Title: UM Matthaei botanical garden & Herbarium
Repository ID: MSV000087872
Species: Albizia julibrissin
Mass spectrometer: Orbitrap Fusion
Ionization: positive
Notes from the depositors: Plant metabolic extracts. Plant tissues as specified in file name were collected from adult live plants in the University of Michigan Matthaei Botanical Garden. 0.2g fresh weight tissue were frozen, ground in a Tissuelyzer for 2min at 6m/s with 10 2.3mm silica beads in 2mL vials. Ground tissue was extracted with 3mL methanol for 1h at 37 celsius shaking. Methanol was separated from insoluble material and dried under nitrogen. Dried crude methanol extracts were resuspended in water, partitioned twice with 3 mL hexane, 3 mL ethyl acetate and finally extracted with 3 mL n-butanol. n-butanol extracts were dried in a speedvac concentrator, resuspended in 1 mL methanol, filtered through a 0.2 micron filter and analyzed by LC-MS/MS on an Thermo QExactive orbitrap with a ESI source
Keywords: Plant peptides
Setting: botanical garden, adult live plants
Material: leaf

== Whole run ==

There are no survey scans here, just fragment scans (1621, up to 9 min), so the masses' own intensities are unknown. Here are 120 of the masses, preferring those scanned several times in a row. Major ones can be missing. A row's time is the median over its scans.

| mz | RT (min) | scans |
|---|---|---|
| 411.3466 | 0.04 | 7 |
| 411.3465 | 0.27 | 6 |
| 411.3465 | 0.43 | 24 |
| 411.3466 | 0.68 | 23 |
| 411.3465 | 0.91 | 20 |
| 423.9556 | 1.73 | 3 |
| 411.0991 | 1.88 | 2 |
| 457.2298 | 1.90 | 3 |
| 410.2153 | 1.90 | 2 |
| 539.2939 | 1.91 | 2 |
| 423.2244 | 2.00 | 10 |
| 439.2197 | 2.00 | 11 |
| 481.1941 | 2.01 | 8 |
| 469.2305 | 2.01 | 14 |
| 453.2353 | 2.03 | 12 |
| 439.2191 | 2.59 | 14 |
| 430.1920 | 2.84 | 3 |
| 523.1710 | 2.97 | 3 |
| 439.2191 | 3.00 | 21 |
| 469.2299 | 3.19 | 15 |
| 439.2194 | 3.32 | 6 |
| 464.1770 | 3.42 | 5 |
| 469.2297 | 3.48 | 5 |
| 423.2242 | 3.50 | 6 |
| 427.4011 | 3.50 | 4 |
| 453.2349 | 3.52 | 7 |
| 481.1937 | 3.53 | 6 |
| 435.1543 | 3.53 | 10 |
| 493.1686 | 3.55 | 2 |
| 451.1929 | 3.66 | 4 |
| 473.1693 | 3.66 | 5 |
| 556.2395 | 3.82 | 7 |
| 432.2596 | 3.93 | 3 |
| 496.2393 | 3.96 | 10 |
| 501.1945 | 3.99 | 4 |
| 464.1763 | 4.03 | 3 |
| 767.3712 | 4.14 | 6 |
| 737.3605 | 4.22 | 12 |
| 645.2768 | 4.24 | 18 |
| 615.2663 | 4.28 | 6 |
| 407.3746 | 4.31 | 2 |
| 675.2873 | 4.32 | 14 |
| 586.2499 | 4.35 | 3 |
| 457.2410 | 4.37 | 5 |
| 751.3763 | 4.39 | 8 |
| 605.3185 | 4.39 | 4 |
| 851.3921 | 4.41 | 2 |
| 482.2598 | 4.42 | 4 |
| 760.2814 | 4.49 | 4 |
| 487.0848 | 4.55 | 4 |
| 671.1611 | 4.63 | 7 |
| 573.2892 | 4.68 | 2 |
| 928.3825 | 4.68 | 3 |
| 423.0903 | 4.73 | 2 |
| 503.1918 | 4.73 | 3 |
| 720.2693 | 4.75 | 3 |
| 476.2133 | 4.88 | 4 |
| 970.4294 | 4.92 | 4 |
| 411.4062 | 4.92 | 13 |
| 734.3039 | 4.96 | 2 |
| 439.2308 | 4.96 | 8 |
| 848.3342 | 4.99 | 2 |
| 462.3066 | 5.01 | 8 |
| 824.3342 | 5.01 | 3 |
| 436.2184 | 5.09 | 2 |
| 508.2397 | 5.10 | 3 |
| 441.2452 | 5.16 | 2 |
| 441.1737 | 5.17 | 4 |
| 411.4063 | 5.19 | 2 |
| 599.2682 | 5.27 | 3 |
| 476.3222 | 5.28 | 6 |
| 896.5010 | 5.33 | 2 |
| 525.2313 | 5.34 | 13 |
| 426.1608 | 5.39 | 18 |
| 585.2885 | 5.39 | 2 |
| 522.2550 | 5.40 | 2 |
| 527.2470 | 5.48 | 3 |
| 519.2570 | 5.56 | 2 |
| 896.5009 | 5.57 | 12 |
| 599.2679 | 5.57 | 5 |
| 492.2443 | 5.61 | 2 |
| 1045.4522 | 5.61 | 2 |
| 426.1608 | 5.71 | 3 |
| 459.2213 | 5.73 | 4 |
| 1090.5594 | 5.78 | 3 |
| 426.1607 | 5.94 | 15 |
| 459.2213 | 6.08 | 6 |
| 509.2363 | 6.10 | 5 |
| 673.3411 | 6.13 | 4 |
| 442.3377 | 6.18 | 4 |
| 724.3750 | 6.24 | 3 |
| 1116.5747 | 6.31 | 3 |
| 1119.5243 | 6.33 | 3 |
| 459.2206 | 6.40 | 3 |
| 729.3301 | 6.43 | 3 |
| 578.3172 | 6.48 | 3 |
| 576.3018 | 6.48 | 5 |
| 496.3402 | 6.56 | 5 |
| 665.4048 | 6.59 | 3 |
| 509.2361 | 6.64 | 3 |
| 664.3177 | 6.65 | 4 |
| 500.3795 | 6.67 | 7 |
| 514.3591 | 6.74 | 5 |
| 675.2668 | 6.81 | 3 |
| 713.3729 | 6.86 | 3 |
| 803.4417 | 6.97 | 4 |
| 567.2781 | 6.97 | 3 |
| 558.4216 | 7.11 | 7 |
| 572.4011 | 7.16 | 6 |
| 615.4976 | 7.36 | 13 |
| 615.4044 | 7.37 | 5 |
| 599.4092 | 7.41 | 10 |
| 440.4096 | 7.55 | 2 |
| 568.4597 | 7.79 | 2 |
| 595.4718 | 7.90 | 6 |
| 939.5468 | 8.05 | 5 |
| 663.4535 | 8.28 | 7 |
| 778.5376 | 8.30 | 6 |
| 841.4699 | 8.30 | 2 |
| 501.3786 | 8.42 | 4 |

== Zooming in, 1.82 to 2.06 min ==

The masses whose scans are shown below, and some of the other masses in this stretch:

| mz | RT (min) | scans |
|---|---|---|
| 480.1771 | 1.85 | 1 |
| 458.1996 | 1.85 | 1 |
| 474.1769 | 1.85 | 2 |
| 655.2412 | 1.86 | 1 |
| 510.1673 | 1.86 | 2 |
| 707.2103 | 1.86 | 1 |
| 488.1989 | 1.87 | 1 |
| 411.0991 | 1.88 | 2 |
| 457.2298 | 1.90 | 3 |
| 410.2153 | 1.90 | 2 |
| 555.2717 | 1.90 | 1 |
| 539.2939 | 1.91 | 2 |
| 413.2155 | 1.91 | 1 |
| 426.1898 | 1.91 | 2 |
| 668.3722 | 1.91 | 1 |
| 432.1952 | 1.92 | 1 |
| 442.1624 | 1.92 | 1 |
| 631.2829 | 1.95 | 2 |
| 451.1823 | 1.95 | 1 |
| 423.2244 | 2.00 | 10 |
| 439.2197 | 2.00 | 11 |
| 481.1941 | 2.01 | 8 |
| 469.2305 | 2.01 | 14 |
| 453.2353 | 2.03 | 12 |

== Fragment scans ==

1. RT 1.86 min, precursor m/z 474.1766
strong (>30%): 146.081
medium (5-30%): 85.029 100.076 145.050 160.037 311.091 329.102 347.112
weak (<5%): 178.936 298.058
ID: Ion formula probably C24H28NO9+.
Assigned peaks:
347.112 C18H19O7+
329.102 C18H17O6+
311.091 C18H15O5+
146.081 C6H12NO3+
145.050 C6H9O4+
100.076 C5H10NO+
85.029 C4H5O2+

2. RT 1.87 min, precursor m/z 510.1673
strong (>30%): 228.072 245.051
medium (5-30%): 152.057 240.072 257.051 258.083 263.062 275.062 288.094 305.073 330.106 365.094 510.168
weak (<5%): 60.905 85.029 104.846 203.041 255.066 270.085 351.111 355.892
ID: Formula: undetermined. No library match.

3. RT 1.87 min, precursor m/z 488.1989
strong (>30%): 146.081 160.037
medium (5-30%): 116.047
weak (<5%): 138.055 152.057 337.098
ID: Fragments with one fitting formula: 146.081 C6H12NO3+. Formula: undetermined. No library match.

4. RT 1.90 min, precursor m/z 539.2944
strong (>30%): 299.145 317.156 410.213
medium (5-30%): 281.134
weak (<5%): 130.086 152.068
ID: Candidate ion formulas, none certain: C31H43N2O4S+, score 0.21. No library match.

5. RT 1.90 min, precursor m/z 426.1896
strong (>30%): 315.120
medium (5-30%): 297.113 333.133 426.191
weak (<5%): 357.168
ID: Candidate ion formulas, none certain: C17H33NO9P+, score 0.41; C22H29NNaO6+, score 0.12. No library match.

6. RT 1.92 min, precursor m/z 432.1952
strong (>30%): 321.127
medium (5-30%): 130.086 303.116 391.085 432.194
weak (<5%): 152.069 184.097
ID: Candidate ion formulas, none certain: C22H30N3O4S+, score 0.51. If right, neutral C22H29N3O4S, [M+H]+. If C22H30N3O4S+: peaks explained: 321.127 C16H21N2O3S+, 303.116 C16H19N2O2S+, 130.086 C6H12NO2+. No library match.

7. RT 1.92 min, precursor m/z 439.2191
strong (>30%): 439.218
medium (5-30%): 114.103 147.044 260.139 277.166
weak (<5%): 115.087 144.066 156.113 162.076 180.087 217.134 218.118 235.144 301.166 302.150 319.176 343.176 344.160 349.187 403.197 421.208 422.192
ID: Ion C20H31N4O7+, likely [M+H]+ of C20H30N4O7; structure open.
Assigned peaks:
439.218 C20H31N4O7+ (precursor)
422.192 C20H28N3O7+
421.208 C20H29N4O6+
403.197 C20H27N4O5+
349.187 C17H25N4O4+
344.160 C18H22N3O4+
302.150 C16H20N3O3+
260.139 C14H18N3O2+
235.144 C13H19N2O2+
218.118 C13H16NO2+
217.134 C13H17N2O+
180.087 C6H14NO5+
162.076 C6H12NO4+
156.113 C7H14N3O+
147.044 C9H7O2+
144.066 C6H10NO3+
115.087 C5H11N2O+
114.103 C5H12N3+
Possible structures for C20H30N4O7 [M+H]+ (probability):
N=C(NCCCCNC(=O)C=Cc1ccc(O)cc1)NC1OC(CO)C(O)C(O)C1O (in silico): 0.15
something else: 0.85

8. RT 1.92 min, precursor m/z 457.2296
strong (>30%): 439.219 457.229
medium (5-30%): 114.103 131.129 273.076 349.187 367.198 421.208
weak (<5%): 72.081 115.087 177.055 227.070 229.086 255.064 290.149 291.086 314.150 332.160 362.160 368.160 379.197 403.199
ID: Ion formula probably C20H33N4O8+. This ion alone may not settle the call.
Assigned peaks:
457.229 C20H33N4O8+ (precursor)
439.219 C20H31N4O7+
421.208 C20H29N4O6+
403.199 C20H27N4O5+
379.197 C18H27N4O5+
368.160 C20H22N3O4+
367.198 C17H27N4O5+
362.160 C19H24NO6+
332.160 C17H22N3O4+
314.150 C17H20N3O3+
290.149 C15H20N3O3+
229.086 C14H13O3+
177.055 C10H9O3+
131.129 C5H15N4+
115.087 C5H11N2O+
114.103 C5H12N3+
72.081 C4H10N+

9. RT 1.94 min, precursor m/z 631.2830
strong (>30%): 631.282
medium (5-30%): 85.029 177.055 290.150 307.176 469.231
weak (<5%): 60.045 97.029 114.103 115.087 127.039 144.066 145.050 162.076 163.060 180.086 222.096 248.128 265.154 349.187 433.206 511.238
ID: Mass differences fit C6H10O5 to 469.231, C12H20O10 to 307.176. Fragments with one fitting formula: 144.066 C6H10NO3+, 127.039 C6H7O3+, 115.087 C5H11N2O+, 114.103 C5H12N3+, 97.029 C5H5O2+, 85.029 C4H5O2+, 60.045 C2H6NO+. Candidate ion formulas, none certain: C27H43N4O13+, score 0.27. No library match.

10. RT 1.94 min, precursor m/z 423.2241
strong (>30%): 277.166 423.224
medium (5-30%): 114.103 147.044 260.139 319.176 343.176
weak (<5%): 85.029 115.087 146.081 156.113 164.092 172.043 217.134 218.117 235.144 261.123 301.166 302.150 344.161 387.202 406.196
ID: Ion C20H31N4O6+, likely [M+H]+ of C20H30N4O6; structure open. Class: Cinnamic acids and derivatives.
Assigned peaks:
423.224 C20H31N4O6+ (precursor)
387.202 C20H27N4O4+
344.161 C18H22N3O4+
343.176 C18H23N4O3+
319.176 C16H23N4O3+
302.150 C16H20N3O3+
260.139 C14H18N3O2+
235.144 C13H19N2O2+
217.134 C13H17N2O+
156.113 C7H14N3O+
147.044 C9H7O2+
146.081 C6H12NO3+
115.087 C5H11N2O+
114.103 C5H12N3+
85.029 C4H5O2+

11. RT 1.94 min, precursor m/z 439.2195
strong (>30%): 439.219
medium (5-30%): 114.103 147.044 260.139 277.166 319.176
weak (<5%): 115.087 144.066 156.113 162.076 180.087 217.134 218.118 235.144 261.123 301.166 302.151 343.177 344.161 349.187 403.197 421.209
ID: Ion C20H31N4O7+, likely [M+H]+ of C20H30N4O7; structure open. Class: Cinnamic acids and derivatives.
Assigned peaks:
439.219 C20H31N4O7+ (precursor)
421.209 C20H29N4O6+
403.197 C20H27N4O5+
349.187 C17H25N4O4+
344.161 C18H22N3O4+
302.151 C16H20N3O3+
277.166 C14H21N4O2+
261.123 C14H17N2O3+
260.139 C14H18N3O2+
235.144 C13H19N2O2+
218.118 C13H16NO2+
217.134 C13H17N2O+
180.087 C6H14NO5+
162.076 C6H12NO4+
156.113 C7H14N3O+
147.044 C9H7O2+
144.066 C6H10NO3+
115.087 C5H11N2O+
114.103 C5H12N3+
Possible structures for C20H30N4O7 [M+H]+ (probability):
N=C(NCCCCNC(=O)C=Cc1ccc(O)cc1)NC1OC(CO)C(O)C(O)C1O (in silico): 0.15
something else: 0.85

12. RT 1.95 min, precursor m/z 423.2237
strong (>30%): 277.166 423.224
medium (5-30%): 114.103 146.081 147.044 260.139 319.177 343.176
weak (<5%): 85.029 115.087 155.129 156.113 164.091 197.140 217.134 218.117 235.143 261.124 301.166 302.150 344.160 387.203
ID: Ion C20H31N4O6+, likely [M+H]+ of C20H30N4O6; structure open. Class: Cinnamic acids and derivatives.
Assigned peaks:
423.224 C20H31N4O6+ (precursor)
387.203 C20H27N4O4+
344.160 C18H22N3O4+
343.176 C18H23N4O3+
319.177 C16H23N4O3+
302.150 C16H20N3O3+
260.139 C14H18N3O2+
217.134 C13H17N2O+
197.140 C9H17N4O+
164.091 C6H14NO4+
147.044 C9H7O2+
146.081 C6H12NO3+
115.087 C5H11N2O+
114.103 C5H12N3+

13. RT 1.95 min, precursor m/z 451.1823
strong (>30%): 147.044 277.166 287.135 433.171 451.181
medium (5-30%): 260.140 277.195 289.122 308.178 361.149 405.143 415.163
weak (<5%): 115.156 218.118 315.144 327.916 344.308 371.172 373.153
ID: Mass differences fit H2O to 433.171. Candidate ion formulas, none certain: C20H27N4O8+, score 0.57. If right, neutral C20H26N4O8, [M+H]+. If C20H27N4O8+: assigned ions: 433.171 C20H25N4O7+, 415.163 C20H23N4O6+, 405.143 C18H21N4O7+, 315.144 C15H23O7+, 308.178 C19H22N3O+, 287.135 C11H19N4O5+, 260.140 C14H18N3O2+, 147.044 C9H7O2+. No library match.

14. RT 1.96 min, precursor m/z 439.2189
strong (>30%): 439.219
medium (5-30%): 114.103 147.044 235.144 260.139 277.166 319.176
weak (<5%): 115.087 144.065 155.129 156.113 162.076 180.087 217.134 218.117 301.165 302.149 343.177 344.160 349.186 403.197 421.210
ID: Ion C20H31N4O7+, likely [M+H]+ of C20H30N4O7; structure open. Class: Cinnamic acids and derivatives.
Assigned peaks:
439.219 C20H31N4O7+ (precursor)
421.210 C20H29N4O6+
403.197 C20H27N4O5+
344.160 C18H22N3O4+
302.149 C13H22N2O6+•
301.165 C15H25O6+
260.139 C14H18N3O2+
235.144 C13H19N2O2+
217.134 C13H17N2O+
180.087 C6H14NO5+
162.076 C6H12NO4+
156.113 C7H14N3O+
155.129 C7H15N4+
147.044 C9H7O2+
144.065 C6H10NO3+
115.087 C5H11N2O+
114.103 C5H12N3+
Possible structures for C20H30N4O7 [M+H]+ (probability):
N=C(NCCCCNC(=O)C=Cc1ccc(O)cc1)NC1OC(CO)C(O)C(O)C1O (in silico): 0.15
something else: 0.85

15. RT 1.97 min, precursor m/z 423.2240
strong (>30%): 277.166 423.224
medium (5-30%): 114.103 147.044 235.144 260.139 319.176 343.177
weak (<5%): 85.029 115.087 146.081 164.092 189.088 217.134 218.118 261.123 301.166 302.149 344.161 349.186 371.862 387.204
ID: Ion C20H31N4O6+, likely [M+H]+ of C20H30N4O6; structure open.
Assigned peaks:
423.224 C20H31N4O6+ (precursor)
387.204 C20H27N4O4+
344.161 C18H22N3O4+
343.177 C18H23N4O3+
319.176 C16H23N4O3+
302.149 C16H20N3O3+
277.166 C14H21N4O2+
260.139 C14H18N3O2+
235.144 C13H19N2O2+
218.118 C13H16NO2+
217.134 C13H17N2O+
164.092 C6H14NO4+
147.044 C9H7O2+
146.081 C6H12NO3+
115.087 C5H11N2O+
114.103 C5H12N3+
85.029 C4H5O2+

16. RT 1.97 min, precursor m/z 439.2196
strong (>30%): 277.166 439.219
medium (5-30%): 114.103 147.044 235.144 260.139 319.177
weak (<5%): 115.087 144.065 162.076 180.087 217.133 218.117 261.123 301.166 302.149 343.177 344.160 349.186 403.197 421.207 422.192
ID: Ion C20H31N4O7+, likely [M+H]+ of C20H30N4O7; structure open. Class: Cinnamic acids and derivatives.
Assigned peaks:
439.219 C20H31N4O7+ (precursor)
422.192 C20H28N3O7+
421.207 C20H29N4O6+
403.197 C20H27N4O5+
349.186 C17H25N4O4+
344.160 C18H22N3O4+
302.149 C16H20N3O3+
277.166 C14H21N4O2+
261.123 C14H17N2O3+
260.139 C14H18N3O2+
235.144 C13H19N2O2+
218.117 C13H16NO2+
217.133 C13H17N2O+
180.087 C6H14NO5+
162.076 C6H12NO4+
147.044 C9H7O2+
144.065 C6H10NO3+
115.087 C5H11N2O+
114.103 C5H12N3+
Possible structures for C20H30N4O7 [M+H]+ (probability):
N=C(NCCCCNC(=O)C=Cc1ccc(O)cc1)NC1OC(CO)C(O)C(O)C1O (in silico): 0.15
something else: 0.85

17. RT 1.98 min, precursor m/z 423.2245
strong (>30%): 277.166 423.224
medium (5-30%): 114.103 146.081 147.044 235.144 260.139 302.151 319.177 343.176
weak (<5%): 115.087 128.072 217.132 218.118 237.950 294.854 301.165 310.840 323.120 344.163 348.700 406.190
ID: Ion C20H31N4O6+, likely [M+H]+ of C20H30N4O6; structure open.
Assigned peaks:
423.224 C20H31N4O6+ (precursor)
343.176 C18H23N4O3+
319.177 C16H23N4O3+
302.151 C16H20N3O3+
277.166 C14H21N4O2+
260.139 C14H18N3O2+
235.144 C13H19N2O2+
218.118 C13H16NO2+
147.044 C9H7O2+
146.081 C6H12NO3+
115.087 C5H11N2O+
114.103 C5H12N3+

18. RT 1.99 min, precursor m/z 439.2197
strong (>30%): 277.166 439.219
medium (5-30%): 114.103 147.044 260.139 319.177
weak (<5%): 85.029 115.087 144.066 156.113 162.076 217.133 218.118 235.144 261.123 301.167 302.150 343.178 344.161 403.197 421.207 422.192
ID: Ion C20H31N4O7+, likely [M+H]+ of C20H30N4O7; structure open. Class: Cinnamic acids and derivatives.
Assigned peaks:
439.219 C20H31N4O7+ (precursor)
422.192 C20H28N3O7+
403.197 C20H27N4O5+
344.161 C18H22N3O4+
302.150 C16H20N3O3+
261.123 C14H17N2O3+
260.139 C14H18N3O2+
235.144 C13H19N2O2+
218.118 C13H16NO2+
217.133 C13H17N2O+
162.076 C6H12NO4+
156.113 C7H14N3O+
147.044 C9H7O2+
144.066 C6H10NO3+
115.087 C5H11N2O+
114.103 C5H12N3+
85.029 C4H5O2+
Possible structures for C20H30N4O7 [M+H]+ (probability):
N=C(NCCCCNC(=O)C=Cc1ccc(O)cc1)NC1OC(CO)C(O)C(O)C1O (in silico): 0.15
something else: 0.85

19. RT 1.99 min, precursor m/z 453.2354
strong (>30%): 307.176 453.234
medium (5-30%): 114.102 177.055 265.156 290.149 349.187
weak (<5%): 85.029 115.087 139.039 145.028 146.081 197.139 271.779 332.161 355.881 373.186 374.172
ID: Ion C21H33N4O7+, likely [M+H]+ of C21H32N4O7; structure open. Class: Cinnamic acids and derivatives.
Assigned peaks:
453.234 C21H33N4O7+ (precursor)
374.172 C19H24N3O5+
373.186 C19H25N4O4+
349.187 C17H25N4O4+
332.161 C17H22N3O4+
290.149 C15H20N3O3+
265.156 C14H21N2O3+
197.139 C9H17N4O+
177.055 C10H9O3+
146.081 C6H12NO3+
139.039 C7H7O3+
115.087 C5H11N2O+
114.102 C5H12N3+
85.029 C4H5O2+
Possible structures for C21H32N4O7 [M+H]+ (probability):
COc1cc(C=CC(=O)NCCCCNC(=N)N)ccc1OC1OC(C)C(O)C(O)C1O (in silico): 0.15
something else: 0.85

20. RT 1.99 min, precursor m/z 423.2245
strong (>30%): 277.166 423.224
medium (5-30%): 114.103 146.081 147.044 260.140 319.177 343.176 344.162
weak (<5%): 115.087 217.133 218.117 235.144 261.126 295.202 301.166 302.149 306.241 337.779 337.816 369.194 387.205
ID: Ion C20H31N4O6+, likely [M+H]+ of C20H30N4O6; structure open.
Assigned peaks:
423.224 C20H31N4O6+ (precursor)
387.205 C20H27N4O4+
369.194 C20H25N4O3+
344.162 C18H22N3O4+
343.176 C18H23N4O3+
319.177 C16H23N4O3+
302.149 C16H20N3O3+
295.202 C16H27N2O3+
277.166 C14H21N4O2+
260.140 C14H18N3O2+
235.144 C13H19N2O2+
217.133 C13H17N2O+
147.044 C9H7O2+
146.081 C6H12NO3+
115.087 C5H11N2O+
114.103 C5H12N3+

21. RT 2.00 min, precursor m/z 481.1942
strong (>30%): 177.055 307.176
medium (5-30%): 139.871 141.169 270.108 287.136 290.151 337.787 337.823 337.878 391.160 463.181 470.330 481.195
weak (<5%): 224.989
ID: Ion C21H29N4O9+, likely [M+H]+ of C21H28N4O9; structure open.
Assigned peaks:
481.195 C21H29N4O9+ (precursor)
463.181 C21H27N4O8+
391.160 C18H23N4O6+
290.151 C15H20N3O3+
287.136 C11H19N4O5+
270.108 C11H16N3O5+
177.055 C10H9O3+

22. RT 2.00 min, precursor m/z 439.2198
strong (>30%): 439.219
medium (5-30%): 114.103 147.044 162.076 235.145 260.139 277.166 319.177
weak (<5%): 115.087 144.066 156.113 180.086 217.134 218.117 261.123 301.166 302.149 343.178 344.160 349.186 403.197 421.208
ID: Ion C20H31N4O7+, likely [M+H]+ of C20H30N4O7; structure open. Class: Cinnamic acids and derivatives.
Assigned peaks:
439.219 C20H31N4O7+ (precursor)
421.208 C20H29N4O6+
403.197 C20H27N4O5+
349.186 C17H25N4O4+
344.160 C18H22N3O4+
343.178 C18H23N4O3+
302.149 C16H20N3O3+
261.123 C14H17N2O3+
260.139 C14H18N3O2+
235.145 C13H19N2O2+
218.117 C13H16NO2+
217.134 C13H17N2O+
180.086 C6H14NO5+
162.076 C6H12NO4+
156.113 C7H14N3O+
147.044 C9H7O2+
144.066 C6H10NO3+
115.087 C5H11N2O+
114.103 C5H12N3+
Possible structures for C20H30N4O7 [M+H]+ (probability):
N=C(NCCCCNC(=O)C=Cc1ccc(O)cc1)NC1OC(CO)C(O)C(O)C1O (in silico): 0.15
something else: 0.85

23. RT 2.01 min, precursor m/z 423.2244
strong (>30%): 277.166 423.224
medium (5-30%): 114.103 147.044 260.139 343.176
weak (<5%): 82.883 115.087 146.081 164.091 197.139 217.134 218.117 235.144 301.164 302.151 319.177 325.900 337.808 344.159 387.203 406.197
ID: Ion C20H31N4O6+, likely [M+H]+ of C20H30N4O6; structure open. Class: Cinnamic acids and derivatives.
Assigned peaks:
423.224 C20H31N4O6+ (precursor)
406.197 C20H28N3O6+
387.203 C20H27N4O4+
343.176 C18H23N4O3+
319.177 C16H23N4O3+
302.151 C16H20N3O3+
301.164 C15H25O6+
277.166 C14H21N4O2+
260.139 C14H18N3O2+
235.144 C13H19N2O2+
218.117 C13H16NO2+
217.134 C13H17N2O+
197.139 C9H17N4O+
147.044 C9H7O2+
146.081 C6H12NO3+
115.087 C5H11N2O+
114.103 C5H12N3+

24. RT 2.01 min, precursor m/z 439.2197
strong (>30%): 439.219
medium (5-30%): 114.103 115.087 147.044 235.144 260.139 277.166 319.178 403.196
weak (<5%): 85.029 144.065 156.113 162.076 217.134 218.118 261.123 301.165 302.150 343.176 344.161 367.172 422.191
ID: Ion C20H31N4O7+, likely [M+H]+ of C20H30N4O7; structure open. Class: Cinnamic acids and derivatives.
Assigned peaks:
439.219 C20H31N4O7+ (precursor)
422.191 C20H28N3O7+
344.161 C18H22N3O4+
319.178 C16H23N4O3+
302.150 C16H20N3O3+
301.165 C15H25O6+
277.166 C14H21N4O2+
261.123 C14H17N2O3+
260.139 C14H18N3O2+
235.144 C13H19N2O2+
218.118 C13H16NO2+
217.134 C13H17N2O+
162.076 C6H12NO4+
156.113 C7H14N3O+
147.044 C9H7O2+
144.065 C6H10NO3+
115.087 C5H11N2O+
114.103 C5H12N3+
85.029 C4H5O2+
Possible structures for C20H30N4O7 [M+H]+ (probability):
N=C(NCCCCNC(=O)C=Cc1ccc(O)cc1)NC1OC(CO)C(O)C(O)C1O (in silico): 0.15
something else: 0.85

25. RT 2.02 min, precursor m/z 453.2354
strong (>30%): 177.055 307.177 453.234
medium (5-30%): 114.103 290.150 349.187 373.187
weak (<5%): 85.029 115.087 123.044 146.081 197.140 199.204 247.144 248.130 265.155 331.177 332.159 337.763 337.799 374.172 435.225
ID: Ion C21H33N4O7+, likely [M+H]+ of C21H32N4O7; structure open. Class: Cinnamic acids and derivatives.
Assigned peaks:
453.234 C21H33N4O7+ (precursor)
435.225 C21H31N4O6+
374.172 C19H24N3O5+
373.187 C19H25N4O4+
349.187 C17H25N4O4+
290.150 C15H20N3O3+
265.155 C14H21N2O3+
248.130 C14H18NO3+
197.140 C9H17N4O+
177.055 C10H9O3+
146.081 C6H12NO3+
123.044 C7H7O2+
115.087 C5H11N2O+
114.103 C5H12N3+
85.029 C4H5O2+
Possible structures for C21H32N4O7 [M+H]+ (probability):
COc1cc(C=CC(=O)NCCCCNC(=N)N)ccc1OC1OC(C)C(O)C(O)C1O (in silico): 0.15
something else: 0.85

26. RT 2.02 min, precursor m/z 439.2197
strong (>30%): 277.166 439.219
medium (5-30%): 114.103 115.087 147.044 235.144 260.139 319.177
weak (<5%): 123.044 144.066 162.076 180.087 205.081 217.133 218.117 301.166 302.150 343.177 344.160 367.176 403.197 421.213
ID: Ion C20H31N4O7+, likely [M+H]+ of C20H30N4O7; structure open. Class: Cinnamic acids and derivatives.
Assigned peaks:
439.219 C20H31N4O7+ (precursor)
403.197 C20H27N4O5+
344.160 C18H22N3O4+
302.150 C16H20N3O3+
260.139 C14H18N3O2+
235.144 C13H19N2O2+
218.117 C13H16NO2+
217.133 C13H17N2O+
180.087 C6H14NO5+
162.076 C6H12NO4+
147.044 C9H7O2+
144.066 C6H10NO3+
123.044 C7H7O2+
115.087 C5H11N2O+
114.103 C5H12N3+
Possible structures for C20H30N4O7 [M+H]+ (probability):
N=C(NCCCCNC(=O)C=Cc1ccc(O)cc1)NC1OC(CO)C(O)C(O)C1O (in silico): 0.15
something else: 0.85

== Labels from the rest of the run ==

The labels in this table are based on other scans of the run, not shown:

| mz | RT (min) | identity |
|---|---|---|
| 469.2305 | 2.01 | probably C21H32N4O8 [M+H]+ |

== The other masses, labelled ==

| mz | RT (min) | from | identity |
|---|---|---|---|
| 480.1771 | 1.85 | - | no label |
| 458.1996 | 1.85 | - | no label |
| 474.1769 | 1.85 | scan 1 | tentatively C24H28NO9+ |
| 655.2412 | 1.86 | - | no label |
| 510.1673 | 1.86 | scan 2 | no label |
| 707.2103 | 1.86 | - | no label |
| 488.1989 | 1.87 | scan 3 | no label |
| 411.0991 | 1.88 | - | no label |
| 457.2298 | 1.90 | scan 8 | tentatively C20H33N4O8+ |
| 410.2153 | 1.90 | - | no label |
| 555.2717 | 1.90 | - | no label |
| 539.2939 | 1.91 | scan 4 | no label |
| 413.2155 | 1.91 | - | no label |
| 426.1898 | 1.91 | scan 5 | no label |
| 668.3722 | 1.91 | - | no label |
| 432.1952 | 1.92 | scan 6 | no label |
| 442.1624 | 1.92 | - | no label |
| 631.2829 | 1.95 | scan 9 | no label |
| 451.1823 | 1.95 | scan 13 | no label |
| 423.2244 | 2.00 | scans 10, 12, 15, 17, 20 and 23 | probably C20H30N4O6 [M+H]+ |
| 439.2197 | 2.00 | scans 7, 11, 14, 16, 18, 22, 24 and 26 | probably C20H30N4O7 [M+H]+ |
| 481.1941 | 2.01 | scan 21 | probably C21H28N4O9 [M+H]+ |
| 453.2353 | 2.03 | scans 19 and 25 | probably C21H32N4O7 [M+H]+ |